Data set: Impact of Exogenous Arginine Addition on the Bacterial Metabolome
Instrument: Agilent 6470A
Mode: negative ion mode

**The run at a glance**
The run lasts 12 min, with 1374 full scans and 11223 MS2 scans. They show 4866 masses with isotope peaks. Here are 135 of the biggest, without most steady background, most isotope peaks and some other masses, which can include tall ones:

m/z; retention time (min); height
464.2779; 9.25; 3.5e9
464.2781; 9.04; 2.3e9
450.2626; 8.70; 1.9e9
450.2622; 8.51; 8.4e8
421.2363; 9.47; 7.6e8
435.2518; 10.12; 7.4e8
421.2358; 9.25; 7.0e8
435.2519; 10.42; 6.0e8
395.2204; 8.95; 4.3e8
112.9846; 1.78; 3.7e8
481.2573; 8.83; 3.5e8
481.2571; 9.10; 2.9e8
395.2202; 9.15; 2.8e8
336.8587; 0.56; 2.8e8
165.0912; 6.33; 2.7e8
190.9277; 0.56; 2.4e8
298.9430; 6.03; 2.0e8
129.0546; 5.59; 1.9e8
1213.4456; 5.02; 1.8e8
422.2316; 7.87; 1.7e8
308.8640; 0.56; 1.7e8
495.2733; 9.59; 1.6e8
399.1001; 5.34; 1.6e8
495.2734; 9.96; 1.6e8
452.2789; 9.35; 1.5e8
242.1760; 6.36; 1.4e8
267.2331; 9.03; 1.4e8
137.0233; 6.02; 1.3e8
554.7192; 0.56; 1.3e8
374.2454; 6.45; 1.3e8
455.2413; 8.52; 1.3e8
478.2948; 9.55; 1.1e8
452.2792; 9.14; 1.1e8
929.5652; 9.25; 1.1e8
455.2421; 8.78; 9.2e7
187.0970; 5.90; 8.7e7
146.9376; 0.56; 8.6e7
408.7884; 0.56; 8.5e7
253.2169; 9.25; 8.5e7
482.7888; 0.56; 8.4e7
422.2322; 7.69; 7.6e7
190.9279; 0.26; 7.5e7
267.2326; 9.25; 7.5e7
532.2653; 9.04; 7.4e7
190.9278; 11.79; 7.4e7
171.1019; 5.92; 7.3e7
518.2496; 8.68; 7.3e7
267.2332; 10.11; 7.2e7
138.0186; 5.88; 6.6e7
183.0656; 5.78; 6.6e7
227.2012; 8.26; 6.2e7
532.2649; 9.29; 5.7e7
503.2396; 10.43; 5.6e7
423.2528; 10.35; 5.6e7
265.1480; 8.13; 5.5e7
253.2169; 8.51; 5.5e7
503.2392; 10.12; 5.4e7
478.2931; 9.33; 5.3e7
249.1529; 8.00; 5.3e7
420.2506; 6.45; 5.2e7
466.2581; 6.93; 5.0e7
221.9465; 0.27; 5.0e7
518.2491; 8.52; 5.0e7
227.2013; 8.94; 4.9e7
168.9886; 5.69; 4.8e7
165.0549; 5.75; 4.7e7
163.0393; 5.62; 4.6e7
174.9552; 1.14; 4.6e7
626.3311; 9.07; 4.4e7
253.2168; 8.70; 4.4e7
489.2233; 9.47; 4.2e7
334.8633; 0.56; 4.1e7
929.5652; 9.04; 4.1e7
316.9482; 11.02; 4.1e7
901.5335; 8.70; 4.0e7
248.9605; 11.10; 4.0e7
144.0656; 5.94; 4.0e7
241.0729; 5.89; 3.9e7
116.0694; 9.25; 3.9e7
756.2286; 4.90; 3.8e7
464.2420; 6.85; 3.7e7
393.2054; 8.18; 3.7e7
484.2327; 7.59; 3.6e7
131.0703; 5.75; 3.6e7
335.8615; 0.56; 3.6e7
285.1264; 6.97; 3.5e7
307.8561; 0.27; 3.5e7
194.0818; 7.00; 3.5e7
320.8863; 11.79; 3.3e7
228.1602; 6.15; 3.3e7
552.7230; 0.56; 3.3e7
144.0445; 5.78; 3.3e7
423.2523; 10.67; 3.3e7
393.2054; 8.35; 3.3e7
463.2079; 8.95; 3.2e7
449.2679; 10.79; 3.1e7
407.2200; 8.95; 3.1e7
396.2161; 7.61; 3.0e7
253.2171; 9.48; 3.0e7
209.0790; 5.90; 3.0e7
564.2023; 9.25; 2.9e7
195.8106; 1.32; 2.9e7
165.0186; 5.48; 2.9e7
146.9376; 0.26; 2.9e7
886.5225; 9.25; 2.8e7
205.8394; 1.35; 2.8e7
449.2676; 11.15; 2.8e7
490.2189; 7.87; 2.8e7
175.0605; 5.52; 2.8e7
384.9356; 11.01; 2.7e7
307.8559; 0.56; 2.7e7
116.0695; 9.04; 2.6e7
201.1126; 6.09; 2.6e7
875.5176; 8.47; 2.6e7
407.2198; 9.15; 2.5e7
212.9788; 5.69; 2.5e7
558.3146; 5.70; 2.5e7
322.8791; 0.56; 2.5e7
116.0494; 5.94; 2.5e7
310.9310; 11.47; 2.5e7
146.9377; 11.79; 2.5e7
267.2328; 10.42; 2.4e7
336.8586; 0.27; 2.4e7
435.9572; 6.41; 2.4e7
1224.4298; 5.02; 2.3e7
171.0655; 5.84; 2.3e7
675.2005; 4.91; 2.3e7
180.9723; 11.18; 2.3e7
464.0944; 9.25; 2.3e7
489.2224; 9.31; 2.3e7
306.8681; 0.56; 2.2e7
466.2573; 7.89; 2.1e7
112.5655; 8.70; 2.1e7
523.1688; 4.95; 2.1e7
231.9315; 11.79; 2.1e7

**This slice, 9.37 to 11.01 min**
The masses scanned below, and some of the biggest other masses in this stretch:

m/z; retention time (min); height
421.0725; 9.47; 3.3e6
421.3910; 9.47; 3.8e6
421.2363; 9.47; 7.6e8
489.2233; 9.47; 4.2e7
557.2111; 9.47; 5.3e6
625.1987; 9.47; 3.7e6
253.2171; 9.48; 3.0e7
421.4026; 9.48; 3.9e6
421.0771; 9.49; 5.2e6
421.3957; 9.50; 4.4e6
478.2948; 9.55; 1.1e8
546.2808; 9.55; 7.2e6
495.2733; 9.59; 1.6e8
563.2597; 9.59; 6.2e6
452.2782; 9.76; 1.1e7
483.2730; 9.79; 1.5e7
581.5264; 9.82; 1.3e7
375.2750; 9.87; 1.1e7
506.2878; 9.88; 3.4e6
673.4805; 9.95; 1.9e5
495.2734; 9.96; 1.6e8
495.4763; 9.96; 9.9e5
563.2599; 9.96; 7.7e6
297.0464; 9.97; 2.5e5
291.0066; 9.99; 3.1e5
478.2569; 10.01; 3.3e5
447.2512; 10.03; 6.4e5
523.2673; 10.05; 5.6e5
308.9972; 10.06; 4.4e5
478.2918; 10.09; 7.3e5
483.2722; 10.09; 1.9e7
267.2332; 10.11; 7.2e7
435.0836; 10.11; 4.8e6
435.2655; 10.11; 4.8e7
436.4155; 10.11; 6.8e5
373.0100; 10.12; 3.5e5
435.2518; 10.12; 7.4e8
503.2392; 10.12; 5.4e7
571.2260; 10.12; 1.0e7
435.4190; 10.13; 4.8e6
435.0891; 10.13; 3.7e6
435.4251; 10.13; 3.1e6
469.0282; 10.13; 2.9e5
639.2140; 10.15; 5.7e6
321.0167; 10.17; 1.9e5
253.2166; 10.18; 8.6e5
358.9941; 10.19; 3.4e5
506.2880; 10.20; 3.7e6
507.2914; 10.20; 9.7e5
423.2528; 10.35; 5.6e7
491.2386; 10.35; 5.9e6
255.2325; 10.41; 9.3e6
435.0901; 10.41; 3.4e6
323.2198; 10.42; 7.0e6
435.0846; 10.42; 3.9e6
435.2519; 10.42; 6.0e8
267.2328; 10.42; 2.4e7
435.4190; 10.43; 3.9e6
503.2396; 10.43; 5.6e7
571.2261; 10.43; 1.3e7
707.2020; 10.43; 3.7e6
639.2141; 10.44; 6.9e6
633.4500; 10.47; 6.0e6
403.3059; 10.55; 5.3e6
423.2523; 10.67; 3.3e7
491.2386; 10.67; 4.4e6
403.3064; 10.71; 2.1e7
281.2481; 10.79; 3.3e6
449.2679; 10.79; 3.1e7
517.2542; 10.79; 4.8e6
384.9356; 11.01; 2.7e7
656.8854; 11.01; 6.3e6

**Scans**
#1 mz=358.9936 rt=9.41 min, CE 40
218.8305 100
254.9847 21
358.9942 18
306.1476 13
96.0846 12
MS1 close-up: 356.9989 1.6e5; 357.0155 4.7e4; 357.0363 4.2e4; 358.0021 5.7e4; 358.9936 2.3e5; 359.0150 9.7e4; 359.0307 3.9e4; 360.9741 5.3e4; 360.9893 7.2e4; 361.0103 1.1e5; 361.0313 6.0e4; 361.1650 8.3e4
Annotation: Reads as inorganic or metal-containing ion.

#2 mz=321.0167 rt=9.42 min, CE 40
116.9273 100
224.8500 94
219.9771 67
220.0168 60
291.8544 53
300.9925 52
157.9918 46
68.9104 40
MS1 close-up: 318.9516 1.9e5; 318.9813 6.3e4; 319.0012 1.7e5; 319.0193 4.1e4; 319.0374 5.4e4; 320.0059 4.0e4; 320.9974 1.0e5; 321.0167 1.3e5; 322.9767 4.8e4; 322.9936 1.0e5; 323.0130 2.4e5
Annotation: Reads as inorganic or metal-containing ion.

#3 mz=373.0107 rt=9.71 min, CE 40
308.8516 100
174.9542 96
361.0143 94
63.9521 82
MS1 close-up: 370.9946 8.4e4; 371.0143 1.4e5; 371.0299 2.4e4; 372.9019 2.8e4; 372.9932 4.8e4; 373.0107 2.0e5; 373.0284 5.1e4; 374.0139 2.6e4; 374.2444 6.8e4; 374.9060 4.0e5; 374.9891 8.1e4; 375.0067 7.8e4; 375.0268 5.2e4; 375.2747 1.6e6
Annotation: Reads as inorganic or metal-containing ion.

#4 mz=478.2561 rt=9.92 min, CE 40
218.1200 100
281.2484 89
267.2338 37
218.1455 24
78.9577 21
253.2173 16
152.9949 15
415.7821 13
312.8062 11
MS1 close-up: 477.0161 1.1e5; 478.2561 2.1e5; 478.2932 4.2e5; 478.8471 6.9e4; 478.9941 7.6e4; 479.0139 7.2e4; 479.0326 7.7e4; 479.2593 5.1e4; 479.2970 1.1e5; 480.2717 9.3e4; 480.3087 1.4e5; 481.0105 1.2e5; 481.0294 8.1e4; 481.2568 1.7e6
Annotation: C22H41NO8P-; most likely C22H42NO8P as [M-H]-. No structure assigned. Class: Glycerophospholipids. This scan alone may not settle the call. The spectrum may be mixed.
Peak assignments:
78.9577: O3P-
152.9949: C3H6O5P-
253.2173: C16H29O2-
267.2338: C17H31O2-
281.2484: C18H33O2-

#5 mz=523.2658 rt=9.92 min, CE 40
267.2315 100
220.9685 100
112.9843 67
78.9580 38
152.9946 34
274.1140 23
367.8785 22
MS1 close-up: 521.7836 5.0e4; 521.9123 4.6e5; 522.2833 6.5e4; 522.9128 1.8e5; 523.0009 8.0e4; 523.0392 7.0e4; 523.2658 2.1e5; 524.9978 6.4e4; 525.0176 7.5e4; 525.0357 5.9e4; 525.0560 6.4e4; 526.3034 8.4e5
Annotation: Tentatively the lipid PA 21:1;O2 (C24H45O10P, [M-H]-). The spectrum may be mixed.
Peak assignments:
78.9580: O3P-
152.9946: C3H6O5P-
267.2315: C17H31O2-

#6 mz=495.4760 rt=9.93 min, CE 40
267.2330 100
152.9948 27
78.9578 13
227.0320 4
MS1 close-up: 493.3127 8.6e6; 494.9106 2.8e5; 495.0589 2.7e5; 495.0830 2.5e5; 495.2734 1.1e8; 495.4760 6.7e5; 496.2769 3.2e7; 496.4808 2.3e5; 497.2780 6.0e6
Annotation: Tentative formulas, best first: C32H63O3-, score 0.51. The first would be C32H64O3 as [M-H]-. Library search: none. The spectrum may be mixed.

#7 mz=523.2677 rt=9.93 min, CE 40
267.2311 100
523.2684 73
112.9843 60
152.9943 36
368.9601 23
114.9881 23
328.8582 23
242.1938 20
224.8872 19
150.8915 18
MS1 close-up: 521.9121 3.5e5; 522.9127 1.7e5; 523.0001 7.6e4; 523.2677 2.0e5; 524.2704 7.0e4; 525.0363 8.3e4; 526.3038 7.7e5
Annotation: Composition C24H44O10P-; not identified further. This scan alone may not settle the call. The spectrum may be mixed.

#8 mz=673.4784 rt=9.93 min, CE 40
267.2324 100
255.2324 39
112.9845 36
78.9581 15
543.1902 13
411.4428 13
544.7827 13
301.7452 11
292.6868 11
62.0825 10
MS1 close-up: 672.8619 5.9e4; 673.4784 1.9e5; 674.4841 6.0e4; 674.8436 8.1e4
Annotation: C37H70O8P-; most likely C37H71O8P as [M-H]-. No structure assigned. Class: Glycerophospholipids.
Peak assignments:
78.9581: O3P-
255.2324: C16H31O2-
267.2324: C17H31O2-
Chance of each structure for C37H71O8P [M-H]-:
CCCCCCCC=CCCCCCCCC(=O)OC(COC(=O)CCCCCCCCCCCCCCC)COP(=O)(O)OC (0.26)
CCCCCCCC=CCCCCCCCC(=O)OC(COC(=O)CCCCCCCCCCCCCC)COP(=O)(O)OCC (0.08)
none of these (0.66)

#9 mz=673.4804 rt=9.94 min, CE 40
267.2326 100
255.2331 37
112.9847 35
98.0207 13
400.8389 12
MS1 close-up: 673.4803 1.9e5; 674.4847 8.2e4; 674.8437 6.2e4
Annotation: C37H70O8P-; most likely C37H71O8P as [M-H]-. No structure assigned. Class: Glycerophospholipids.
Peak assignments:
255.2331: C16H31O2-
267.2326: C17H31O2-
Chance of each structure for C37H71O8P [M-H]-:
CCCCCCCC=CCCCCCCCC(=O)OC(COC(=O)CCCCCCCCCCCCCCC)COP(=O)(O)OC (0.26)
CCCCCCCC=CCCCCCCCC(=O)OC(COC(=O)CCCCCCCCCCCCCC)COP(=O)(O)OCC (0.08)
none of these (0.66)

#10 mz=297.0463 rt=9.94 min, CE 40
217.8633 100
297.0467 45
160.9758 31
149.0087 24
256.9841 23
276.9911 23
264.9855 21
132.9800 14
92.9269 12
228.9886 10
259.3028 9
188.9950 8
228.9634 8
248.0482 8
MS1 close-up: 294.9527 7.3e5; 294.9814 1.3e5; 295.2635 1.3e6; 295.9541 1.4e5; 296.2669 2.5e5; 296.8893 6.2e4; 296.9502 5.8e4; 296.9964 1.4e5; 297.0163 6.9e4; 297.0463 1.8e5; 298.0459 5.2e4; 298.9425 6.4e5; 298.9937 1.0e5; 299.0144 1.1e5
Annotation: Reads as inorganic or metal-containing ion. The spectrum may be mixed.

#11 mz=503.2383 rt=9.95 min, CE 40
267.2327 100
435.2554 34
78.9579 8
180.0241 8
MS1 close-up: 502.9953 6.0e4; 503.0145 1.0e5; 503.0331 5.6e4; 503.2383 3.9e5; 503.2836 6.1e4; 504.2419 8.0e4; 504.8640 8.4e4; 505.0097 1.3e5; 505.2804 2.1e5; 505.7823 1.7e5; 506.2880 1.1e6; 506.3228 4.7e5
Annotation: Likely the lipid LPA 18:1 (C21H41O7P, [M-H+HCOONa]-). Another ion of the same compound would help confirm this.
Peak assignments:
78.9579: O3P-
267.2327: C17H31O2-

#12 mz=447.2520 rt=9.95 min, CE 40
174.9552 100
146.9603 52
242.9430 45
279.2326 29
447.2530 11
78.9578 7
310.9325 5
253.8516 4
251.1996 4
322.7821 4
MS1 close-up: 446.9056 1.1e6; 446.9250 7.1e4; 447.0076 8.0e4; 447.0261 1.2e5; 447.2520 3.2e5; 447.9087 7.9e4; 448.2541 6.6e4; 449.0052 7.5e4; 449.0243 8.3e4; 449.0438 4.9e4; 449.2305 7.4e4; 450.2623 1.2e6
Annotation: C22H40O7P-; most likely C22H41O7P as [M-H]-. No structure assigned. Much of the strong signal is not assigned to this ion. The spectrum may be mixed.

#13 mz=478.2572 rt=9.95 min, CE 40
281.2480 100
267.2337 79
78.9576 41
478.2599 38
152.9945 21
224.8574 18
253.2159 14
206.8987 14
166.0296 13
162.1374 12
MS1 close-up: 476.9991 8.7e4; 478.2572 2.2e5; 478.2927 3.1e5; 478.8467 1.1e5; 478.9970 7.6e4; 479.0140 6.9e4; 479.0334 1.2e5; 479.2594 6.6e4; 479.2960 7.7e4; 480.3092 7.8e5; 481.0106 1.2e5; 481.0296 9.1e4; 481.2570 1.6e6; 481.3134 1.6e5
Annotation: Tentative composition C22H41NO8P-. The spectrum may be mixed.
Peak assignments:
78.9576: O3P-
152.9945: C3H6O5P-
253.2159: C16H29O2-
267.2337: C17H31O2-
281.2480: C18H33O2-

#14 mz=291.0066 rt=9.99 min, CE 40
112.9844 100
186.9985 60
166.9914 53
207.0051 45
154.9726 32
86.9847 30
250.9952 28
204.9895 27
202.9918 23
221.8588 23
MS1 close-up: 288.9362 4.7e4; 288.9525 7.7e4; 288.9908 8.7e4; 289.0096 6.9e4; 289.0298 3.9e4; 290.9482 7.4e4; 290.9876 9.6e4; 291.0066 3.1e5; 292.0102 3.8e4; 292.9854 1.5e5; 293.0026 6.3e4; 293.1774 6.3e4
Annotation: Tentative formulas, best first: C10H6F3N2O3S-, score 0.61. Under C10H6F3N2O3S-: peaks explained: 250.9952 C9H6F3O3S-, 207.0051 C6H5F2N2O2S-. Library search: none.

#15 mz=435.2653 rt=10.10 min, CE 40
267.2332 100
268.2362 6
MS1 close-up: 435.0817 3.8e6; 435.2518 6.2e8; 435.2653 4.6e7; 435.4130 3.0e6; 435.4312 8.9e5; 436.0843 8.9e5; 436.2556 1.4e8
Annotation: Tentative formulas, best first: C25H40O4P-, score 0.74. The first would be C25H41O4P as [M-H]-. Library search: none. The spectrum may be mixed.

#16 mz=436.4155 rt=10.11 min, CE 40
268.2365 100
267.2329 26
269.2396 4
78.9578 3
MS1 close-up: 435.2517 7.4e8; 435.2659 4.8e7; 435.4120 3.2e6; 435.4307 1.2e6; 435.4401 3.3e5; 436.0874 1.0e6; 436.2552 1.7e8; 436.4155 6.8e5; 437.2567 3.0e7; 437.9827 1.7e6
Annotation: Tentative formulas, best first: C28H54NO2-, score 0.67. The first would be C28H55NO2 as [M-H]-. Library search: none. The spectrum may be mixed.

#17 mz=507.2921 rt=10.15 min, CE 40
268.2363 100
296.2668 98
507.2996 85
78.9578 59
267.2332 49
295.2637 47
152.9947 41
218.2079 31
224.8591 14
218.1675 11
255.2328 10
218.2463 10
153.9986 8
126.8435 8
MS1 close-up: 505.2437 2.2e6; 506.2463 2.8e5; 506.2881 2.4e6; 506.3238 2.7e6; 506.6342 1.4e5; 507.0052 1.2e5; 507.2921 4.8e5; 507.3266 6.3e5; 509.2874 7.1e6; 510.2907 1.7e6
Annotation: C24H45NO8P-; most likely C24H46NO8P as [M-H]-. No structure assigned. Class: Glycerophospholipids. The selected precursor is its M+1 isotope peak. The spectrum may be mixed.

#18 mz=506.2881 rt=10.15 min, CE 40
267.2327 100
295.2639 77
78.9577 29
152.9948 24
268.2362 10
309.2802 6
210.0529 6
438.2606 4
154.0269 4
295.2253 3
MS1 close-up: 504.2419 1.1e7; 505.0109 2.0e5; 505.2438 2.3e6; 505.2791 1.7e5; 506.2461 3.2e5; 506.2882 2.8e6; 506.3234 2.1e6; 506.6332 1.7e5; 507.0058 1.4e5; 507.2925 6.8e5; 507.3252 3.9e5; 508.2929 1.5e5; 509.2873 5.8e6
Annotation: C24H45NO8P-; most likely C24H46NO8P as [M-H]-. No structure assigned. Class: Glycerophospholipids.
Peak assignments:
78.9577: O3P-
152.9948: C3H6O5P-
267.2327: C17H31O2-
295.2639: C19H35O2-
309.2802: C20H37O2-
438.2606: C20H41NO7P- loss of C4H4O
Chance of each structure for C24H46NO8P [M-H]-:
CCCCCCCC=CCCCCCCCC(=O)OCC(O)COP(=O)(O)OCCNC(C)=O (0.17)
CCCCCCC1CC1CCCCCCCC(=O)OCC(COP(=O)(O)OCCNC)OC=O (in silico) (0.04)
CCCCCCCC=CCCCCCCCC(=O)NCCOP(=O)(O)OCC(O)COC(C)=O (0.03)
none of these (0.76)

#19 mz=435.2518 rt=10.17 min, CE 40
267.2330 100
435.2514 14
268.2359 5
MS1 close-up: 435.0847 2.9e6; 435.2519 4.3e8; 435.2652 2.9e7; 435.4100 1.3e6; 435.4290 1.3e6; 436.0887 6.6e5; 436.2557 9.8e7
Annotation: This mass peaks at the same time as that of scan 11, and the two masses fit one molecule, C21H41O7P, as [M-H+HCOONa]- there and [M-H]- here. Lipid LPA 18:1 (C21H41O7P, [M-H]-); chains and positions are not fixed.
Peak assignments:
267.2330: C17H31O2-
435.2514: precursor

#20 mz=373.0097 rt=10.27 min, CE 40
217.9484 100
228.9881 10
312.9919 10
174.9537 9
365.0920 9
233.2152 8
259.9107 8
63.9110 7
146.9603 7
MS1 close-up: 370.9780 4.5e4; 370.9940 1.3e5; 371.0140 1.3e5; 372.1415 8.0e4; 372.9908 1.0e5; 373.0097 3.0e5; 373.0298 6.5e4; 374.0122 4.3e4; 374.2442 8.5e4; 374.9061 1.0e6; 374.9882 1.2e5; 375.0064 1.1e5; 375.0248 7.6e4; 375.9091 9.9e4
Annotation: Reads as inorganic or metal-containing ion.

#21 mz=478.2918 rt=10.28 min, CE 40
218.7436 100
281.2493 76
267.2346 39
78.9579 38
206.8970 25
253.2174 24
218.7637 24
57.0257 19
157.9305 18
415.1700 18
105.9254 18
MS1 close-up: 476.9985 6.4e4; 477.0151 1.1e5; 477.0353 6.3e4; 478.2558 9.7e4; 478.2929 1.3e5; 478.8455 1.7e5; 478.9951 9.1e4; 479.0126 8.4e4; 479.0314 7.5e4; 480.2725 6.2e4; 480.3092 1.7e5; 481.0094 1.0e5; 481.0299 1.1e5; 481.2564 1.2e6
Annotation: Tentative composition C23H45NO7P-. This scan alone may not settle the call. Much of the strong signal is not assigned to this ion. The spectrum may be mixed.

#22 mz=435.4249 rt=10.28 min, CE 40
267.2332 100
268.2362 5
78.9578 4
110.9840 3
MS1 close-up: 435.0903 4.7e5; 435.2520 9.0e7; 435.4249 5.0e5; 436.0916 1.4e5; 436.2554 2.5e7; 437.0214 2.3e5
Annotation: Tentative formulas, best first: C29H55O2-, score 0.40. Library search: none. The spectrum may be mixed.

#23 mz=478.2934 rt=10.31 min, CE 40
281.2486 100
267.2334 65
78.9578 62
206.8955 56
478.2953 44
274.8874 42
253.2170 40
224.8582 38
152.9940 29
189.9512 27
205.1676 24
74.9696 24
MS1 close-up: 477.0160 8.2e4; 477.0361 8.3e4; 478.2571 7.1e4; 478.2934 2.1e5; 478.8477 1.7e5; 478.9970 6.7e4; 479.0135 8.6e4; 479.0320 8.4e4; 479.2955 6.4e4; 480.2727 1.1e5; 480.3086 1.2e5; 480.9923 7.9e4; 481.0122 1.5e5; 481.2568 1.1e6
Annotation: C23H45NO7P-; most likely C23H46NO7P as [M-H]-. No structure assigned. The spectrum may be mixed.
Peak assignments:
78.9578: O3P-
152.9940: C3H6O5P-
253.2170: C16H29O2-
267.2334: C17H31O2-
281.2486: C18H33O2-
478.2953: precursor

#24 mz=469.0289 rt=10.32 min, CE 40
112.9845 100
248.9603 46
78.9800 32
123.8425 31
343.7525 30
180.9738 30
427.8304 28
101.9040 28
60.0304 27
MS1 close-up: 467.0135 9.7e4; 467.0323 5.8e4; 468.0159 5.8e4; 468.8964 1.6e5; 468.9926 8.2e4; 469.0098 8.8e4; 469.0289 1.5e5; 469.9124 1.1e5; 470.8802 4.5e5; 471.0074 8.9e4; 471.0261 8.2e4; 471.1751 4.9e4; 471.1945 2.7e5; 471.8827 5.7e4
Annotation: Reads as inorganic or metal-containing ion. The spectrum may be mixed.

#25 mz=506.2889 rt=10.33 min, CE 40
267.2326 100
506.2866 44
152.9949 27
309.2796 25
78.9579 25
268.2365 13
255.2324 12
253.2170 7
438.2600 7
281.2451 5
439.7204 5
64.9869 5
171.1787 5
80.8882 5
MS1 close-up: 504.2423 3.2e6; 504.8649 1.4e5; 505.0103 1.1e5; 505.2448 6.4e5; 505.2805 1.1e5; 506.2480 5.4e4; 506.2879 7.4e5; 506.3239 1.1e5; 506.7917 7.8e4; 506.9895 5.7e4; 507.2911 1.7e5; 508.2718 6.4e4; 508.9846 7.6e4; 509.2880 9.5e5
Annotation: C24H45NO8P-; most likely C24H46NO8P as [M-H]-. No structure assigned. Class: Glycerophospholipids.
Peak assignments:
78.9579: O3P-
152.9949: C3H6O5P-
253.2170: C16H29O2-
255.2324: C16H31O2-
267.2326: C17H31O2-
281.2451: C18H33O2-
309.2796: C20H37O2-
438.2600: C20H41NO7P- loss of C4H4O
506.2866: precursor
Chance of each structure for C24H46NO8P [M-H]-:
CCCCCCCC=CCCCCCCCC(=O)OCC(O)COP(=O)(O)OCCNC(C)=O (0.13)
CCCCCCCC=CCCCCCCCC(=O)NCCOP(=O)(O)OCC(O)COC(C)=O (0.05)
none of these (0.82)

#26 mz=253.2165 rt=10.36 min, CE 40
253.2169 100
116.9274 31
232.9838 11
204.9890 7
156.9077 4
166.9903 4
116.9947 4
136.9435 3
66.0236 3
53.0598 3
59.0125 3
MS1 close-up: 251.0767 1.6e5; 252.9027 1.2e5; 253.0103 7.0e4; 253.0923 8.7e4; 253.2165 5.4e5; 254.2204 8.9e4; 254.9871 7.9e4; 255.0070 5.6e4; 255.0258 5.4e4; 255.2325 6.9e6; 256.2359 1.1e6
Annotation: Tentative composition C16H29O2-. May be an in-source fragment.

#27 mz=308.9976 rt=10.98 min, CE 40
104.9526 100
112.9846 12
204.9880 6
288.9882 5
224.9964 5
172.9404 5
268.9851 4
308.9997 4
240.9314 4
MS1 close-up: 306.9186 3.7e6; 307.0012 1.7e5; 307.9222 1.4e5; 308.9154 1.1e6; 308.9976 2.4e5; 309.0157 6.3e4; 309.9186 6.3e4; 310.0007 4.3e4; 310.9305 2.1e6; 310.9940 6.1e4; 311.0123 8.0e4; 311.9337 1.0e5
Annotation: Reads as inorganic or metal-containing ion. The spectrum may be mixed.

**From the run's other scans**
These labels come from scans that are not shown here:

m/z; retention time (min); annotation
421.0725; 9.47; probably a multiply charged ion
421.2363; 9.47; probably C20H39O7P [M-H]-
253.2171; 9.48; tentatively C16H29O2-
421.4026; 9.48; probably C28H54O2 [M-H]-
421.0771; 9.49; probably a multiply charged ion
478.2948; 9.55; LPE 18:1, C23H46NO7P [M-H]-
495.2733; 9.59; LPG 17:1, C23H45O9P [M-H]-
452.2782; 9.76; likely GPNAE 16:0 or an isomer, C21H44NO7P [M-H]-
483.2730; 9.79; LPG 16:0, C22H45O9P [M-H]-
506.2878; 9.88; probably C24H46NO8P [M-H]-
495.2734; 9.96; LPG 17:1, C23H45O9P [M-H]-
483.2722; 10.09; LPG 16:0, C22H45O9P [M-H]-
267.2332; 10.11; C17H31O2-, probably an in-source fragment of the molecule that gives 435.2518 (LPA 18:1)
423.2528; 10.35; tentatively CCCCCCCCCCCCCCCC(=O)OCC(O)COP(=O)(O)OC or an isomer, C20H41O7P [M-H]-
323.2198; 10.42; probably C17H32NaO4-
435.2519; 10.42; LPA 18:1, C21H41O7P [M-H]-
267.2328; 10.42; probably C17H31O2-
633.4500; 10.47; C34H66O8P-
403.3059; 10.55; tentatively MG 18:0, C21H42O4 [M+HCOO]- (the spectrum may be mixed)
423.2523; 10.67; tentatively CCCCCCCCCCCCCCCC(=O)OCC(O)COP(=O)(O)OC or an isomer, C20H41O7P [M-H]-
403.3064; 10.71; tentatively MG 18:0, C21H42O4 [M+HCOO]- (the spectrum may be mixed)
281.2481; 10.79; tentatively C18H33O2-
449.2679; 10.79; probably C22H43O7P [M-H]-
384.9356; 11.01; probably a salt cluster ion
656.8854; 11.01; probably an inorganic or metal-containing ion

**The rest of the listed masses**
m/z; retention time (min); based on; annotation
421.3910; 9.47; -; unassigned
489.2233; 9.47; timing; probably [M-H+HCOONa]- of the molecule that gives 421.2363 (C20H39O7P)
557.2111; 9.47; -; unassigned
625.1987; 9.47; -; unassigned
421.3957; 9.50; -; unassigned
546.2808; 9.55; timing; probably [M-H+HCOONa]- of the molecule that gives 478.2948 (LPE 18:1)
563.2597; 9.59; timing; probably [M-H+HCOONa]- of the molecule that gives 495.2733 (LPG 17:1)
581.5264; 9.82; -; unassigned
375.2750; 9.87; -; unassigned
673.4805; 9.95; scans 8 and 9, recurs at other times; probably C37H71O8P [M-H]- (perhaps background, or a peak's tail)
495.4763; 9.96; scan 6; unassigned
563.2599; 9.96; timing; probably [M-H+HCOONa]- of the molecule that gives 495.2734 (LPG 17:1)
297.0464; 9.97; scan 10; probably an inorganic or metal-containing ion
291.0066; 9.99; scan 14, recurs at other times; unassigned (perhaps background, or a peak's tail)
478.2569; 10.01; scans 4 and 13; probably C22H42NO8P [M-H]- (the spectrum may be mixed)
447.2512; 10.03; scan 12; probably C22H41O7P [M-H]- (the spectrum may be mixed)
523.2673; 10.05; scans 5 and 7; tentatively PA 21:1;O2, C24H45O10P [M-H]- (the spectrum may be mixed)
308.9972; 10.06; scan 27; probably an inorganic or metal-containing ion
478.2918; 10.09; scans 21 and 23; probably C23H46NO7P [M-H]- (the spectrum may be mixed)
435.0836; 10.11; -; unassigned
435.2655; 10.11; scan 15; unassigned
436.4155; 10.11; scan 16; unassigned
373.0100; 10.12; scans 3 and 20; probably an inorganic or metal-containing ion
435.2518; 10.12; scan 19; LPA 18:1, C21H41O7P [M-H]-
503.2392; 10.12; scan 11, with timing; probably [M-H+HCOONa]- of the molecule that gives 435.2518 (LPA 18:1)
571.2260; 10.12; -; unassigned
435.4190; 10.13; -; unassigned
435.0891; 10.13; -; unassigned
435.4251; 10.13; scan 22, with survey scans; probably an isotope peak of 435.0891
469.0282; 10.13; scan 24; probably an inorganic or metal-containing ion
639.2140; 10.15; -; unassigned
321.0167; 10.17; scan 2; probably an inorganic or metal-containing ion
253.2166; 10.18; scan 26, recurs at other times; tentatively C16H29O2- (perhaps background, or a peak's tail)
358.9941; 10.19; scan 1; probably an inorganic or metal-containing ion
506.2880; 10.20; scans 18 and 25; probably C24H46NO8P [M-H]-
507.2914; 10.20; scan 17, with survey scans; probably an isotope peak of 506.2880
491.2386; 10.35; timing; probably [M-H+HCOONa]- of the molecule that gives 423.2528 (tentatively CCCCCCCCCCCCCCCC(=O)OCC(O)COP(=O)(O)OC or an isomer)
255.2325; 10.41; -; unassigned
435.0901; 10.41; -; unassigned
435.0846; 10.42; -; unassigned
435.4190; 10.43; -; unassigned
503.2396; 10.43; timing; probably [M-H+HCOONa]- of the molecule that gives 435.2519 (LPA 18:1)
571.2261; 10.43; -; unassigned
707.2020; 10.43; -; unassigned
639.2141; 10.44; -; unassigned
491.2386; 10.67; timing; probably [M-H+HCOONa]- of the molecule that gives 423.2523 (tentatively CCCCCCCCCCCCCCCC(=O)OCC(O)COP(=O)(O)OC or an isomer)
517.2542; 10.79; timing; probably [M-H+HCOONa]- of the molecule that gives 449.2679 (C22H43O7P)

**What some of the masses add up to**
- At 9.47 min, 2 masses probably come from one molecule, C20H39O7P: 421.2363 [M-H]- and 489.2233 [M-H+HCOONa]-.
- At 9.55 min, 2 masses probably come from one molecule, LPE 18:1 (C23H46NO7P): 478.2948 [M-H]- and 546.2808 [M-H+HCOONa]-.
- At 9.59 min, 2 masses probably come from one molecule, LPG 17:1 (C23H45O9P): 495.2733 [M-H]- and 563.2597 [M-H+HCOONa]-.
- At 9.96 min, 2 masses probably come from one molecule, LPG 17:1 (C23H45O9P): 495.2734 [M-H]- and 563.2599 [M-H+HCOONa]-.
- At 10.12 min, 3 masses probably come from one molecule, LPA 18:1 (C21H41O7P): 435.2518 [M-H]-, 503.2392 [M-H+HCOONa]- and 267.2332 fragment.
- At 10.35 min, 2 masses probably come from one molecule, tentatively CCCCCCCCCCCCCCCC(=O)OCC(O)COP(=O)(O)OC or an isomer (C20H41O7P): 423.2528 [M-H]- and 491.2386 [M-H+HCOONa]-.
- At 10.42 min, 2 masses probably come from one molecule, LPA 18:1 (C21H41O7P): 435.2519 [M-H]- and 503.2396 [M-H+HCOONa]-.
- At 10.67 min, 2 masses probably come from one molecule, tentatively CCCCCCCCCCCCCCCC(=O)OCC(O)COP(=O)(O)OC or an isomer (C20H41O7P): 423.2523 [M-H]- and 491.2386 [M-H+HCOONa]-.
- At 10.79 min, 2 masses probably come from one molecule, C22H43O7P: 449.2679 [M-H]- and 517.2542 [M-H+HCOONa]-.